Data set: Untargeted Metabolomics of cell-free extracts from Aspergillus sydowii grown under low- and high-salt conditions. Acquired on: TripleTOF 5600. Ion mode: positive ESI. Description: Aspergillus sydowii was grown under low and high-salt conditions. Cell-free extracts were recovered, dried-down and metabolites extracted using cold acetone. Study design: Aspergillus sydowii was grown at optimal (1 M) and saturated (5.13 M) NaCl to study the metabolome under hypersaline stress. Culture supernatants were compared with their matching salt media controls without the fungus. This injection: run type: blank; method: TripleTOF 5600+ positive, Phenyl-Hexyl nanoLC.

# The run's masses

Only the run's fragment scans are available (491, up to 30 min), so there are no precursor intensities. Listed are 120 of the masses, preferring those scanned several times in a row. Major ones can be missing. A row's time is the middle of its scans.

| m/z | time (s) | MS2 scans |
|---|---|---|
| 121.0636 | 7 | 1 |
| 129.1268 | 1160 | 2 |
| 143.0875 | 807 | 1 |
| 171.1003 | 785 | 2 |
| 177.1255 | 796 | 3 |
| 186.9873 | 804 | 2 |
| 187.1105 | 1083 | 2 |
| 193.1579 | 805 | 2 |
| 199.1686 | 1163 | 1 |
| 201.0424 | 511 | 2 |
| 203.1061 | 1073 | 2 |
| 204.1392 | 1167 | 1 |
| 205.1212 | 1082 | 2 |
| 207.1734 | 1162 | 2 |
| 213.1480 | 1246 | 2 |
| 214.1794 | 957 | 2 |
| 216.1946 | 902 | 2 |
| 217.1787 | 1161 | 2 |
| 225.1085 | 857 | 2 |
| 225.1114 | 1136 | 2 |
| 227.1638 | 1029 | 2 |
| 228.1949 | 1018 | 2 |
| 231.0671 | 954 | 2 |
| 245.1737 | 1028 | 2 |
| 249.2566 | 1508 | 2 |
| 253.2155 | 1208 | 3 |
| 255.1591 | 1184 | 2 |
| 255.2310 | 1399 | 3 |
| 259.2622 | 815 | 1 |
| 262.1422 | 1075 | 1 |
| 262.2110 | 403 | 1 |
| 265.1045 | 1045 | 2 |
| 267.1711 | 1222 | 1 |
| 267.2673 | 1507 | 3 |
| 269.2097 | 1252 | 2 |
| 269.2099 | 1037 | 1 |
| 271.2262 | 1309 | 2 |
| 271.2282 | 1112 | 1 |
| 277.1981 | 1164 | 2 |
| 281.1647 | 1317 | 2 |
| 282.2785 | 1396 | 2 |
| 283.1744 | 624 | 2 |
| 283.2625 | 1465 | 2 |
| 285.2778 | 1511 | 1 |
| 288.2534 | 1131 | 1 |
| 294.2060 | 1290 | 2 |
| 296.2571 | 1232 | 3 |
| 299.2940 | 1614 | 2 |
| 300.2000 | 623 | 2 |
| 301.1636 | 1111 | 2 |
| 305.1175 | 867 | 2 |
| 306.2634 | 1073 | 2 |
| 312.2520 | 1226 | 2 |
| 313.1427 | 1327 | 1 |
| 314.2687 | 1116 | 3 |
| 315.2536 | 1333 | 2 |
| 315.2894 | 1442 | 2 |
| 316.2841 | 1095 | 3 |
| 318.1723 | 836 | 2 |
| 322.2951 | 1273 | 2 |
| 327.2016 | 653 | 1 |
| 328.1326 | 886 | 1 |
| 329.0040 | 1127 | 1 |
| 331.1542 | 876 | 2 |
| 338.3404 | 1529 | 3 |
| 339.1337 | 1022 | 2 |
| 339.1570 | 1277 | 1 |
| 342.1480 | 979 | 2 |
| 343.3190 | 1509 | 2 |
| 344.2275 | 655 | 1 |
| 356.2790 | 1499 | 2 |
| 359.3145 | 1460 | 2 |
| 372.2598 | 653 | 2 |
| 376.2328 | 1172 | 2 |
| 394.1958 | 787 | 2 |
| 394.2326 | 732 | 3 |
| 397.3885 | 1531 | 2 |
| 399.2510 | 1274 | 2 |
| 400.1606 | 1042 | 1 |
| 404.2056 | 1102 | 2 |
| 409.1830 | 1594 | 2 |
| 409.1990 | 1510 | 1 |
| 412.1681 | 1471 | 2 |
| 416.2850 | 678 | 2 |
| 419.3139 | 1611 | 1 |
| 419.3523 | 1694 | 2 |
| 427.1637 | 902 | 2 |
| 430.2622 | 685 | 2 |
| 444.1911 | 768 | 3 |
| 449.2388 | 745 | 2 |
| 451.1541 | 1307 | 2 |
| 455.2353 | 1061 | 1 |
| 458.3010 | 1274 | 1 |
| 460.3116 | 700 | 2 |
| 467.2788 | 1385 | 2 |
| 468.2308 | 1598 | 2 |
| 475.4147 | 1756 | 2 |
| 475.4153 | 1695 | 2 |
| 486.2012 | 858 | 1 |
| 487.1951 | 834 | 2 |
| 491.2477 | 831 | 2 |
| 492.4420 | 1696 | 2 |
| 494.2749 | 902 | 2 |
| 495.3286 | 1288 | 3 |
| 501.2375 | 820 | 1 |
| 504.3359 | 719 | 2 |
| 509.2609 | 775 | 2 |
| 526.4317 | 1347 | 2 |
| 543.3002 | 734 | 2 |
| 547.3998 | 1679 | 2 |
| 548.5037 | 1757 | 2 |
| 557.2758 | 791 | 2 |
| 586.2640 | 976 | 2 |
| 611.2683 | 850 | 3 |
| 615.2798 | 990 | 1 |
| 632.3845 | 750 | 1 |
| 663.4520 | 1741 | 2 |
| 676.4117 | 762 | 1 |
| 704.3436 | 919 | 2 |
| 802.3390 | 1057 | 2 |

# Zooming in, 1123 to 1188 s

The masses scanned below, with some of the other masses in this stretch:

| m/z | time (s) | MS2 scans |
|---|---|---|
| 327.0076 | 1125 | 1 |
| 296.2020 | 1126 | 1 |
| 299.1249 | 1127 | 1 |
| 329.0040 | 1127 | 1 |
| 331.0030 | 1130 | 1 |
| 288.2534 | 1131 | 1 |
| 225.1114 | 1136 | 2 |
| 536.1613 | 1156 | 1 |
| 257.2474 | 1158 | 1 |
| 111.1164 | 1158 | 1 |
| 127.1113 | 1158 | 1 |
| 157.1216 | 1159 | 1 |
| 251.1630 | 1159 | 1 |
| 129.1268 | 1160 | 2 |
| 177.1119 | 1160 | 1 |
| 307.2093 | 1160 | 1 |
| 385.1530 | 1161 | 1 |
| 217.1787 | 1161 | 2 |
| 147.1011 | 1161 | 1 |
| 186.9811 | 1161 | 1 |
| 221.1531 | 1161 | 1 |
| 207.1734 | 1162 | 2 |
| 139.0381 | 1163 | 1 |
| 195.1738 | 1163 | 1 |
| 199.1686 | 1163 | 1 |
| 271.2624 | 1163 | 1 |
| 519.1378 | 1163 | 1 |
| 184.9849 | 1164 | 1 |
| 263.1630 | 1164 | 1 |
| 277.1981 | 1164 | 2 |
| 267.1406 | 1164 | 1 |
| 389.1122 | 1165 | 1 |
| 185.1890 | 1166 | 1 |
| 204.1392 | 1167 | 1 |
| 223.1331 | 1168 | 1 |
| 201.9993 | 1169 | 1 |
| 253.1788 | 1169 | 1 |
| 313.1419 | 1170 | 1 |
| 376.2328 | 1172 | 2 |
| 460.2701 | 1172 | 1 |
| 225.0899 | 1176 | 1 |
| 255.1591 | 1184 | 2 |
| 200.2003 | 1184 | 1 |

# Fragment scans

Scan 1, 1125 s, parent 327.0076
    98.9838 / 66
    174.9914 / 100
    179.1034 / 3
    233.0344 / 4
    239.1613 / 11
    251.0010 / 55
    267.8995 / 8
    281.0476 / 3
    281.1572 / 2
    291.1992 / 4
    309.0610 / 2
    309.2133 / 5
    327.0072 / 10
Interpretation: Best ion formula, uncertain: C9H19Cl3O4P+.
Candidates for C9H18Cl3O4P [M+H]+, with the chance of each:
  Tris(2-chloropropyl) phosphate, CC(Cl)COP(=O)(OCC(C)Cl)OCC(C)Cl 0.38
  Tris(1-chloro-2-propyl)phosphate, CC(CCl)OP(=O)(OC(C)CCl)OC(C)CCl 0.17
  bis(1-chloropropan-2-yl) 2-chloropropyl phosphate, CC(Cl)COP(=O)(OC(C)CCl)OC(C)CCl 0.06
  1-chloropropan-2-yl bis(2-chloropropyl) phosphate, CC(Cl)COP(=O)(OCC(C)Cl)OC(C)CCl 0.04
  Tris(3-chloropropyl) phosphate, O=P(OCCCCl)(OCCCCl)OCCCCl 0.04
  other 0.31

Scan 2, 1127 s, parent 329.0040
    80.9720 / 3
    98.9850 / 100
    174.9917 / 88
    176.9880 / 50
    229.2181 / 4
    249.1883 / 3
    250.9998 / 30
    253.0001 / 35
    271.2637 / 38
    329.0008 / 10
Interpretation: Tentative formulas, best first: C6H11N4O8P2+, score 0.15. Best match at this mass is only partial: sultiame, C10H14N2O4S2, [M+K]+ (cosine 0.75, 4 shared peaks).

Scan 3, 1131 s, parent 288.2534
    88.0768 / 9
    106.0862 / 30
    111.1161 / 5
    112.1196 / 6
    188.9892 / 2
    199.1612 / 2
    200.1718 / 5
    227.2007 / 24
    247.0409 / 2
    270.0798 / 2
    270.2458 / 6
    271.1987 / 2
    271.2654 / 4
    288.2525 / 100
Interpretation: Tentatively Lauryl diethanolamide, CCCCCCCCCCCC(=O)N(CCO)CCO or a related isomer (C16H33NO3, [M+H]+). Class: Fatty Acyls.
Fragment ions:
  88.0768: C4H10NO+
  106.0862: C4H12NO2+
  111.1161: C8H15+
  227.2007: C14H27O2+ (loss of C2H7NO)
  270.2458: C16H32NO2+ (loss of H2O)
  288.2525: precursor

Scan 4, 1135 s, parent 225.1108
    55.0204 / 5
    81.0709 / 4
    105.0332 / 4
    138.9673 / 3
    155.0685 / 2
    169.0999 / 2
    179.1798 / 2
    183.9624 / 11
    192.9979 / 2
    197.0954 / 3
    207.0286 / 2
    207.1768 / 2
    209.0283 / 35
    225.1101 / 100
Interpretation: Best ion formula, uncertain: C12H17O4+. The call may need more than this one scan.

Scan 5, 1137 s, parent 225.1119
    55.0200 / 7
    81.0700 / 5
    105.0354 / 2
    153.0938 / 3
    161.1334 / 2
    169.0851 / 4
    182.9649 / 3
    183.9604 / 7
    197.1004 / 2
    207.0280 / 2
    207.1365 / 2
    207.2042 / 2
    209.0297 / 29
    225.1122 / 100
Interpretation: Best ion formula, uncertain: C12H17O4+. The call may need more than this one scan.

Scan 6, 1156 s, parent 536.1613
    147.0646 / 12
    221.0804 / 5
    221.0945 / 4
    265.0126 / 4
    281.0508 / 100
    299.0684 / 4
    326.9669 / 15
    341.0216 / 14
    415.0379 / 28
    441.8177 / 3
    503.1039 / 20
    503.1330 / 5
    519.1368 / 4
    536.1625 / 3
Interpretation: Reads as siloxane background ion.

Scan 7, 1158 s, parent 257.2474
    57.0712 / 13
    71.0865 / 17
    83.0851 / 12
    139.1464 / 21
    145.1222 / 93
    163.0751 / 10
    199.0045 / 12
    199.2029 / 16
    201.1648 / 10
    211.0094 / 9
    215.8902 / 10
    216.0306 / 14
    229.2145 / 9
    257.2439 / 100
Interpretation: Low-mass fragments fit 83.0851 C6H11+, 71.0865 C5H11+, 57.0712 C4H9+. Tentative formulas, best first: C16H33O2+, score 0.33. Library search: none.

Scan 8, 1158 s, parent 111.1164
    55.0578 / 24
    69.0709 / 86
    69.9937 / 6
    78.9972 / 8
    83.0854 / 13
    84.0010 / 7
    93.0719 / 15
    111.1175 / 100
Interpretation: Ion formula C8H15+; adduct and structure open. This ion alone may not settle the call.
Fragment ions:
  69.0709: C5H9+ (loss of C3H6)
  83.0854: C6H11+ (loss of C2H4)
  111.1175: precursor

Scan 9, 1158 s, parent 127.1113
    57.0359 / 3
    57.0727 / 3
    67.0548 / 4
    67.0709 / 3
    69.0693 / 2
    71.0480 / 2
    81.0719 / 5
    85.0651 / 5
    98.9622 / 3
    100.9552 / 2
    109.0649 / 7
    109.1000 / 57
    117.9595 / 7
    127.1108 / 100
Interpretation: Likely formula C8H14O ([M+H]+, ion C8H15O+).
Fragment ions:
  67.0548: C5H7+ (loss of C3H8O)
  69.0693: C5H9+ (loss of C3H6O)
  81.0719: C6H9+ (loss of C2H6O)
  85.0651: C5H9O+ (loss of C3H6)
  109.1000: C8H13+ (loss of H2O)
  127.1108: precursor
Candidates for C8H14O [M+H]+, with the chance of each:
  octenal, CCCCCC=CC=O 0.10
  other 0.90

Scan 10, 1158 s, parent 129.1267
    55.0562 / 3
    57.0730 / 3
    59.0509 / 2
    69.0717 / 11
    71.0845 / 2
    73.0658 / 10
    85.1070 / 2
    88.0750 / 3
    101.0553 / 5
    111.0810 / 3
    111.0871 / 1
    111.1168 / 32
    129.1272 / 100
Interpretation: Ion formula C8H17O+; adduct and structure open.
Fragment ions:
  55.0562: C4H7+ (loss of C4H10O)
  59.0509: C3H7O+ (loss of C5H10)
  69.0717: C5H9+ (loss of C3H8O)
  71.0845: C5H11+ (loss of C3H6O)
  73.0658: C4H9O+ (loss of C4H8)
  111.1168: C8H15+ (loss of H2O)
  129.1272: precursor

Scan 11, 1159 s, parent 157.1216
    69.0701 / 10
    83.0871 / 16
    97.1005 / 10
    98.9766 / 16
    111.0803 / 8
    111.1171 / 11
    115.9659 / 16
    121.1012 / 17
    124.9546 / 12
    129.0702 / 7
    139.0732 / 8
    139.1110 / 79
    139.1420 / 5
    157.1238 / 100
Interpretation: Likely formula C9H16O2 ([M+H]+, ion C9H17O2+). Class: Lactones.
Fragment ions:
  69.0701: C5H9+ (loss of C4H8O2)
  83.0871: C6H11+ (loss of C3H6O2)
  97.1005: C7H13+ (loss of C2H4O2)
  111.0803: C7H11O+ (loss of C2H6O)
  111.1171: C8H15+ (loss of CH2O2)
  121.1012: C9H13+ (loss of 2 H2O)
  139.1110: C9H15O+ (loss of H2O)
  157.1238: precursor
Candidates for C9H16O2 [M+H]+, with the chance of each:
  Delta-nonalactone, CCCCC1CCCC(=O)O1 0.22
  -Nonanolactone, CCCCCC1CCC(=O)O1 0.06
  Ethyl 4-heptenoate, CCC=CCCC(=O)OCC 0.05
  7-propan-2-yloxepan-2-one, CC(C)C1CCCCC(=O)O1 0.03
  ethyl 2-heptenoate, CCCCC=CC(=O)OCC 0.03
  other 0.61

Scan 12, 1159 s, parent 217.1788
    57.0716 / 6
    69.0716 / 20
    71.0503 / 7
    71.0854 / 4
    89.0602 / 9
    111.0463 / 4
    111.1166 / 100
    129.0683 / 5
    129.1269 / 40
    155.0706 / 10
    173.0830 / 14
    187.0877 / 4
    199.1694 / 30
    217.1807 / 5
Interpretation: Likely formula C12H24O3 ([M+H]+, ion C12H25O3+).
Fragment ions:
  57.0716: C4H9+
  69.0716: C5H9+
  71.0503: C4H7O+
  111.1166: C8H15+
  129.1269: C8H17O+ (loss of C4H8O2)
  199.1694: C12H23O2+ (loss of H2O)
  217.1807: precursor
Candidates for C12H24O3 [M+H]+, with the chance of each:
  CC(C)C(=O)OCC(C)(C)C(O)C(C)C 0.20
  3-hydroxy-2,4,4-trimethylpentyl 2-methylpropanoate, CC(C)C(=O)OCC(C)C(O)C(C)(C)C 0.03
  Propanoic acid, 2-methyl-, 2-ethyl-3-hydroxyhexyl ester, CCCC(O)C(CC)COC(=O)C(C)C 0.03
  other 0.74

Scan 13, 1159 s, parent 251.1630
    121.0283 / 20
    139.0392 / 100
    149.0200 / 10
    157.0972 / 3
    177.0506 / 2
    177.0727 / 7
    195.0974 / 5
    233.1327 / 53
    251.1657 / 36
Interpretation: Likely formula C15H22O3 ([M+H]+, ion C15H23O3+).
Fragment ions:
  121.0283: C7H5O2+
  139.0392: C7H7O3+
  251.1657: precursor
Candidates for C15H22O3 [M+H]+, with the chance of each:
  2-Ethylhexyl salicylate, CCCCC(CC)COC(=O)c1ccccc1O 0.42
  other 0.58

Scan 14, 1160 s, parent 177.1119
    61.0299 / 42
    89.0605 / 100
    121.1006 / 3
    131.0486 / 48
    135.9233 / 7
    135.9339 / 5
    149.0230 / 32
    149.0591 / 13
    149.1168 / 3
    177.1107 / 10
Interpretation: Ion formula C8H17O4+; adduct and structure open.
Fragment ions:
  61.0299: C2H5O2+
  89.0605: C4H9O2+ (loss of C4H8O2)
  177.1107: precursor

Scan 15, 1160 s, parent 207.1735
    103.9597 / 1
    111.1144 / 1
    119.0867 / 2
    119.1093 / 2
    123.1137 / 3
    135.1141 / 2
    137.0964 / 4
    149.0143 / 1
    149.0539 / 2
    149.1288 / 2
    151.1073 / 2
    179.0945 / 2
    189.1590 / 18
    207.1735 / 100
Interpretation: Ion formula C14H23O+; adduct and structure open.

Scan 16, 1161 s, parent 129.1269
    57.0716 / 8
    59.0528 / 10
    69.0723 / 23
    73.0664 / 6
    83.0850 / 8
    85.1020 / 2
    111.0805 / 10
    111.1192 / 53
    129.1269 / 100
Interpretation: Best ion formula, uncertain: C8H17O+. A better scan would help confirm this.

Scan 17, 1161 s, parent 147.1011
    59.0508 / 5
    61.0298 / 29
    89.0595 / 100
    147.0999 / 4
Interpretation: Likely formula C7H14O3 ([M+H]+, ion C7H15O3+).
Fragment ions:
  59.0508: C3H7O+ (loss of C4H8O2)
  61.0298: C2H5O2+ (loss of C5H10O)
  89.0595: C4H9O2+ (loss of C3H6O)
Candidates for C7H14O3 [M+H]+, with the chance of each:
  2-ethoxy-2,4-dimethyl-1,3-dioxolane, CCOC1(C)OCC(C)O1 0.07
  2-(ethoxymethyl)-4-methyl-1,3-dioxolane, CCOCC1OCC(C)O1 0.07
  4-ethoxy-2,2-dimethyl-1,3-dioxolane, CCOC1COC(C)(C)O1 0.05
  other 0.81

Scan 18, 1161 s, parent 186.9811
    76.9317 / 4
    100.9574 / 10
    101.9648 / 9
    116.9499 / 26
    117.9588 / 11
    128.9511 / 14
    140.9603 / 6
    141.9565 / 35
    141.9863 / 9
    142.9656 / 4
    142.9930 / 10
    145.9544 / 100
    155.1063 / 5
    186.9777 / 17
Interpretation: Reads as inorganic or metal-containing ion.

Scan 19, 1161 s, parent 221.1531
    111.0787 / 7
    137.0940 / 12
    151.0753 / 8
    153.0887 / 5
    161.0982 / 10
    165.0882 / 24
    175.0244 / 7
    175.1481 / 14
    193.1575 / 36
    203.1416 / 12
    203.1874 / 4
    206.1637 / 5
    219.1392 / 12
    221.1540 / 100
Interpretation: Likely formula C14H20O2 ([M+H]+, ion C14H21O2+).
Fragment ions:
  151.0753: C9H11O2+ (loss of C5H10)
  161.0982: C11H13O+ (loss of C3H8O)
  175.1481: C13H19+ (loss of CH2O2)
  193.1575: C13H21O+ (loss of CO)
  203.1416: C14H19O+ (loss of H2O)
  221.1540: precursor
Candidates for C14H20O2 [M+H]+, with the chance of each:
  2,6-Di-tert-butyl-1,4-benzoquinone, CC(C)(C)C1=CC(=O)C=C(C(C)(C)C)C1=O 0.05
  3,5-Di-tert-butyl-o-benzoquinone, CC(C)(C)C1=CC(=O)C(=O)C(C(C)(C)C)=C1 0.05
  2,3,5-trimethyl-6-pentylcyclohexa-2,5-diene-1,4-dione, CCCCCC1=C(C)C(=O)C(C)=C(C)C1=O 0.04
  CC1(C)CCCC2(C)C(=O)C(C=O)=CCC12 0.04
  CCCCC=C1OC(=O)C2=C1CCC(C)C2 0.03
  other 0.79

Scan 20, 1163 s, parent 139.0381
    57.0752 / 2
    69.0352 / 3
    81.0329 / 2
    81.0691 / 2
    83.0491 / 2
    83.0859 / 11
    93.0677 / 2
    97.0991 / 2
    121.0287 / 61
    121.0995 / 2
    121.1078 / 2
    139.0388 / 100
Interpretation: Best ion formula, uncertain: C7H7O3+. Possibly formed in the source.
Fragment ions:
  69.0352: C4H5O+ (loss of C3H2O2)
  121.0287: C7H5O2+ (loss of H2O)
  139.0388: precursor

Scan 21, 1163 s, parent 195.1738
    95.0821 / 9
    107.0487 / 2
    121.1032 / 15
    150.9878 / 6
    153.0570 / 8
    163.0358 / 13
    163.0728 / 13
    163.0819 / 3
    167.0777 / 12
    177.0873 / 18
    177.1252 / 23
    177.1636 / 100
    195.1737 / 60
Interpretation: Likely formula C13H22O ([M+H]+, ion C13H23O+).
Fragment ions:
  121.1032: C9H13+ (loss of C4H10O)
  177.1636: C13H21+ (loss of H2O)
  195.1737: precursor
Candidates for C13H22O [M+H]+, with the chance of each:
  Theaspirane, CC1=CCCC(C)(C)C12CCC(C)O2 0.28
  3,4-dimethyltricyclo[4.3.1.13,8]undecan-4-ol, CC1(O)CC2CC3CC(C2)CC1(C)C3 0.04
  other 0.68

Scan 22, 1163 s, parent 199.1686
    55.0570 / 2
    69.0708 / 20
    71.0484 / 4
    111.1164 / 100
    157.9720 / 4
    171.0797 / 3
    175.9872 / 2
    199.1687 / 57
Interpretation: Elutes with scan 12, and together they fit one molecule, C12H24O3, as [M+H]+ there and [M+H-H2O]+ here. That would make the ion C12H23O2+.
Fragment ions:
  69.0708: C5H9+
  111.1164: C8H15+ (loss of C4H8O2)
  199.1687: precursor

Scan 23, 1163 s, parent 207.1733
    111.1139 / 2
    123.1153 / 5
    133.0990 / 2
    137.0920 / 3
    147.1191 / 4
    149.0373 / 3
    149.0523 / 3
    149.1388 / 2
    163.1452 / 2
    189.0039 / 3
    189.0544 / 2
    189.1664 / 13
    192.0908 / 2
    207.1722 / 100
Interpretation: Best ion formula, uncertain: C14H23O+.

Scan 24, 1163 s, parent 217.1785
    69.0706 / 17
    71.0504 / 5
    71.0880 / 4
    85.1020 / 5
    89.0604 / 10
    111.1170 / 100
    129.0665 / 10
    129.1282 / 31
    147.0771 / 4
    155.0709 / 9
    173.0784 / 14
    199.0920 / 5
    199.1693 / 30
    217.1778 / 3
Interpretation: Likely formula C12H24O3 ([M+H]+, ion C12H25O3+).
Fragment ions:
  69.0706: C5H9+
  71.0504: C4H7O+
  85.1020: C6H13+
  111.1170: C8H15+
  129.1282: C8H17O+ (loss of C4H8O2)
  199.1693: C12H23O2+ (loss of H2O)
  217.1778: precursor
Candidates for C12H24O3 [M+H]+, with the chance of each:
  CC(C)C(=O)OCC(C)(C)C(O)C(C)C 0.20
  3-hydroxy-2,4,4-trimethylpentyl 2-methylpropanoate, CC(C)C(=O)OCC(C)C(O)C(C)(C)C 0.03
  Propanoic acid, 2-methyl-, 2-ethyl-3-hydroxyhexyl ester, CCCC(O)C(CC)COC(=O)C(C)C 0.03
  other 0.74

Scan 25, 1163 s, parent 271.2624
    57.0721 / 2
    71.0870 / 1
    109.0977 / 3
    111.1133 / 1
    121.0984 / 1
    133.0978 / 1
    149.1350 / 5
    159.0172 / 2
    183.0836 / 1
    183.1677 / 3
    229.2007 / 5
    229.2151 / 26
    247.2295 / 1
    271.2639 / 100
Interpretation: Likely formula C17H34O2 ([M+H]+, ion C17H35O2+). Class: Fatty Acyls.
Fragment ions:
  229.2151: C14H29O2+ (loss of C3H6)
  271.2639: precursor
Candidates for C17H34O2 [M+H]+, with the chance of each:
  Isopropyl myristate, CCCCCCCCCCCCCC(=O)OC(C)C 0.36
  Propyl tetradecanoate, CCCCCCCCCCCCCC(=O)OCCC 0.03
  other 0.61

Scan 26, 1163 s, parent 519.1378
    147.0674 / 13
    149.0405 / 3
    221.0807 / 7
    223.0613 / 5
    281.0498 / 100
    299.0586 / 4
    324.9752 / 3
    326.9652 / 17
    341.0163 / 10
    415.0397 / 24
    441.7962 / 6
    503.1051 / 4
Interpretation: Reads as siloxane background ion.

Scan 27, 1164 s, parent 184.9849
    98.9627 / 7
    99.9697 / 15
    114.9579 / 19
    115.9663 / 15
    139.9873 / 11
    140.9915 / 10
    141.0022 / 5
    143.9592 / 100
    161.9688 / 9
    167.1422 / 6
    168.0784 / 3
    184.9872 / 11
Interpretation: Reads as inorganic or metal-containing ion.

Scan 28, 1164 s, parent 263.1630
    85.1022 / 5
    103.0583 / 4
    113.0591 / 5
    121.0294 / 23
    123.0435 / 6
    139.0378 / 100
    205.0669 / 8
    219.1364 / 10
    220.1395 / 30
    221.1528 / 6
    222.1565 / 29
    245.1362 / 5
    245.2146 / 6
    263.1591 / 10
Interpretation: Tentatively [(E)-non-5-enyl] 4-hydroxybenzoate, CCCC=CCCCCOC(=O)c1ccc(O)cc1 (C16H22O3, [M+H]+).
Fragment ions:
  85.1022: C6H13+
  113.0591: C6H9O2+
  121.0294: C7H5O2+
  123.0435: C7H7O2+
  139.0378: C7H7O3+
  219.1364: C14H19O2+ (loss of C2H4O)
  221.1528: C14H21O2+ (loss of C2H2O)
Candidates for C16H22O3 [M+H]+, with the chance of each:
  [(E)-non-5-enyl] 4-hydroxybenzoate, CCCC=CCCCCOC(=O)c1ccc(O)cc1 0.53
  other 0.47

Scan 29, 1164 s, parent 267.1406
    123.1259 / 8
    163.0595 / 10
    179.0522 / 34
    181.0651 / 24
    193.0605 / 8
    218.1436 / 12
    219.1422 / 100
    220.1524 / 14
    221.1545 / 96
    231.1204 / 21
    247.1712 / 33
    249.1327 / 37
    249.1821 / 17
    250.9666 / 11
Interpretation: Neutral losses: H2O to 249.1327, 2 H2O to 231.1204. Tentative formulas, best first: C15H23O2S+, score 0.74. Under C15H23O2S+: assigned ions: 249.1327 C15H21OS+, 231.1204 C15H19S+, 221.1545 C14H21O2+, 179.0522 C10H11OS+, 163.0595 C10H11S+. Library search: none.

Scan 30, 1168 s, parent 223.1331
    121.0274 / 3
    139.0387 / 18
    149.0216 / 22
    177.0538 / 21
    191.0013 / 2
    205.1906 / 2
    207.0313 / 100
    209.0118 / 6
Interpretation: Likely formula C13H18O3 ([M+H]+, ion C13H19O3+). Some main peaks are unassigned, so the spectrum may be mixed.

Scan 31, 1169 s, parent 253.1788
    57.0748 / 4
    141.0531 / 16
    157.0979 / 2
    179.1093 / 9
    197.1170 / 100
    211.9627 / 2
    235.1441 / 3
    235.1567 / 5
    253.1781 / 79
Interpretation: Likely formula C15H24O3 ([M+H]+, ion C15H25O3+). A better scan would help confirm this.
Fragment ions:
  141.0531: C7H9O3+
  197.1170: C11H17O3+ (loss of C4H8)
  253.1781: precursor

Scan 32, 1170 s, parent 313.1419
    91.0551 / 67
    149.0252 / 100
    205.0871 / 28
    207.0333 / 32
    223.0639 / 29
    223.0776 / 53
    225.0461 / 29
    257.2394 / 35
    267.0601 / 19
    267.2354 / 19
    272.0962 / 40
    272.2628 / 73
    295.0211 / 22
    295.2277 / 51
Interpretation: Tentatively Benzyl butyl phthalate, CCCCOC(=O)c1ccccc1C(=O)OCc1ccccc1 or a related isomer (C19H20O4, [M+H]+). Some main peaks are unassigned, so the spectrum may be mixed.

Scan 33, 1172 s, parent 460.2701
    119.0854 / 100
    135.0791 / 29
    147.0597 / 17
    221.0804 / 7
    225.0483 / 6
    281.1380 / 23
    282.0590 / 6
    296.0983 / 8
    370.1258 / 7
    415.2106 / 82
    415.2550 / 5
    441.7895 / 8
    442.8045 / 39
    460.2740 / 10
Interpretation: Best ion formula, uncertain: C26H38NO6+. A better scan would help confirm this.
Fragment ions:
  119.0854: C9H11+
  135.0791: C9H11O+
  221.0804: C12H13O4+
  281.1380: C15H21O5+
  415.2106: C24H31O6+ (loss of C2H7N)
  460.2740: precursor

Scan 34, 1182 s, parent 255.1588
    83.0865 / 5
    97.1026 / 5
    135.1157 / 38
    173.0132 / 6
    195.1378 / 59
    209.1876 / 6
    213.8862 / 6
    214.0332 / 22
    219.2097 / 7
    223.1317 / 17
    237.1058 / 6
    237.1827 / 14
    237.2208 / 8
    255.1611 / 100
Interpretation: Best ion formula, uncertain: C14H23O4+.
Fragment ions:
  83.0865: C6H11+
  97.1026: C7H13+
  135.1157: C10H15+
  195.1378: C12H19O2+ (loss of C2H4O2)
  223.1317: C13H19O3+ (loss of CH4O)
  255.1611: precursor
Candidates for C14H22O4 [M+H]+, with the chance of each:
  COC(=O)C1CCC2CC(C(=O)OC)CCC2C1 0.21
  methyl 4-(5-acetyloxy-1-bicyclo[3.2.0]heptanyl)butanoate, COC(=O)CCCC12CCCC1(OC(C)=O)CC2 0.04
  COC(=O)C1CC2CCCCC2CC1OC(C)=O 0.04
  other 0.71

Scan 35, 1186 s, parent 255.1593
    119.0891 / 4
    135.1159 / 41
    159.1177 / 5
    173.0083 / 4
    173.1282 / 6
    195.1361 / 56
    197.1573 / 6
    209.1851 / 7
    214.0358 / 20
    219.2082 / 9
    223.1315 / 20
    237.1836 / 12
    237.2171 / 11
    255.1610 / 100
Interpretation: Best ion formula, uncertain: C14H23O4+.
Fragment ions:
  135.1159: C10H15+
  159.1177: C12H15+
  195.1361: C12H19O2+ (loss of C2H4O2)
  223.1315: C13H19O3+ (loss of CH4O)
  255.1610: precursor
Candidates for C14H22O4 [M+H]+, with the chance of each:
  COC(=O)C1CCC2CC(C(=O)OC)CCC2C1 0.21
  CC(=O)OC1CC2(C)C(OC(C)=O)CC1C2(C)C 0.05
  COC(=O)C1CCC2CC(OC(C)=O)CCC2C1 0.03
  other 0.71

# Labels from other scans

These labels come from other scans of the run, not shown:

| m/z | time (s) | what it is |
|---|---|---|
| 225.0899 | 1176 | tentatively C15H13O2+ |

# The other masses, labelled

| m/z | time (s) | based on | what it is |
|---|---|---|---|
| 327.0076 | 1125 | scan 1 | tentatively C9H19Cl3O4P+ |
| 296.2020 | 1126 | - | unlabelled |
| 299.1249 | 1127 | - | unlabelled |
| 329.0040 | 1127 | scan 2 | unlabelled |
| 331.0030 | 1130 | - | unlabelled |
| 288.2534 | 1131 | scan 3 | tentatively Lauryl diethanolamide or an isomer, C16H33NO3 [M+H]+, usually a lab contaminant |
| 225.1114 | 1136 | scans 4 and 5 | tentatively C12H17O4+ |
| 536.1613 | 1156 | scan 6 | probably a siloxane background ion |
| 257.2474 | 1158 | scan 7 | unlabelled |
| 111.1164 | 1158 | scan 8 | probably C8H15+ |
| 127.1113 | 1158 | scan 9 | probably C8H14O [M+H]+ |
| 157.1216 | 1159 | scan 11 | probably C9H16O2 [M+H]+ |
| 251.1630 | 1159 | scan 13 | probably C15H22O3 [M+H]+ |
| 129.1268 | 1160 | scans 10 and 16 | C8H17O+ |
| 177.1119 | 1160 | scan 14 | C8H17O4+ |
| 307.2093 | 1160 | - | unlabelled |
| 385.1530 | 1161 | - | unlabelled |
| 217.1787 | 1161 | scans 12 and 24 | probably C12H24O3 [M+H]+ |
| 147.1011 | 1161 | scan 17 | probably C7H14O3 [M+H]+ |
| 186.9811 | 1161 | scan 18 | probably an inorganic or metal-containing ion |
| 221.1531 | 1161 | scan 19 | probably C14H20O2 [M+H]+ |
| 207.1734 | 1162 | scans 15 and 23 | probably C14H23O+ |
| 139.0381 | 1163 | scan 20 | tentatively C7H7O3+ |
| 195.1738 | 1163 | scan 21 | probably C13H22O [M+H]+ |
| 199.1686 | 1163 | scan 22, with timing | probably [M+H-H2O]+ of the molecule that gives 217.1787 (C12H24O3) |
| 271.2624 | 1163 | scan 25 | probably C17H34O2 [M+H]+ |
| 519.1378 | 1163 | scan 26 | probably a siloxane background ion |
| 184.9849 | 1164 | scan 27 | probably an inorganic or metal-containing ion |
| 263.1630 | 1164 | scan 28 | tentatively [(E)-non-5-enyl] 4-hydroxybenzoate, C16H22O3 [M+H]+ |
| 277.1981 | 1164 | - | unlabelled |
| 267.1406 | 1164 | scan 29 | unlabelled |
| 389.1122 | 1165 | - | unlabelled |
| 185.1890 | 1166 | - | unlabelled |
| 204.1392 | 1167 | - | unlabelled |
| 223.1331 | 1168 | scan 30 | probably C13H18O3 [M+H]+ (the spectrum may be mixed) |
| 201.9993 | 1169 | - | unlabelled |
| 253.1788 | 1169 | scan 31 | probably C15H24O3 [M+H]+ |
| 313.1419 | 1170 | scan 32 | tentatively Benzyl butyl phthalate or an isomer, C19H20O4 [M+H]+ (the spectrum may be mixed), usually a lab contaminant |
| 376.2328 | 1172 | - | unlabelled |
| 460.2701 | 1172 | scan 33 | tentatively C26H38NO6+ |
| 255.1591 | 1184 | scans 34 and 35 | tentatively C14H23O4+ |
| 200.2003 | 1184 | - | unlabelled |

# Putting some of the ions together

- At 1161 s, 2 masses probably come from one molecule, C12H24O3: 217.1787 [M+H]+ and 199.1686 [M+H-H2O]+.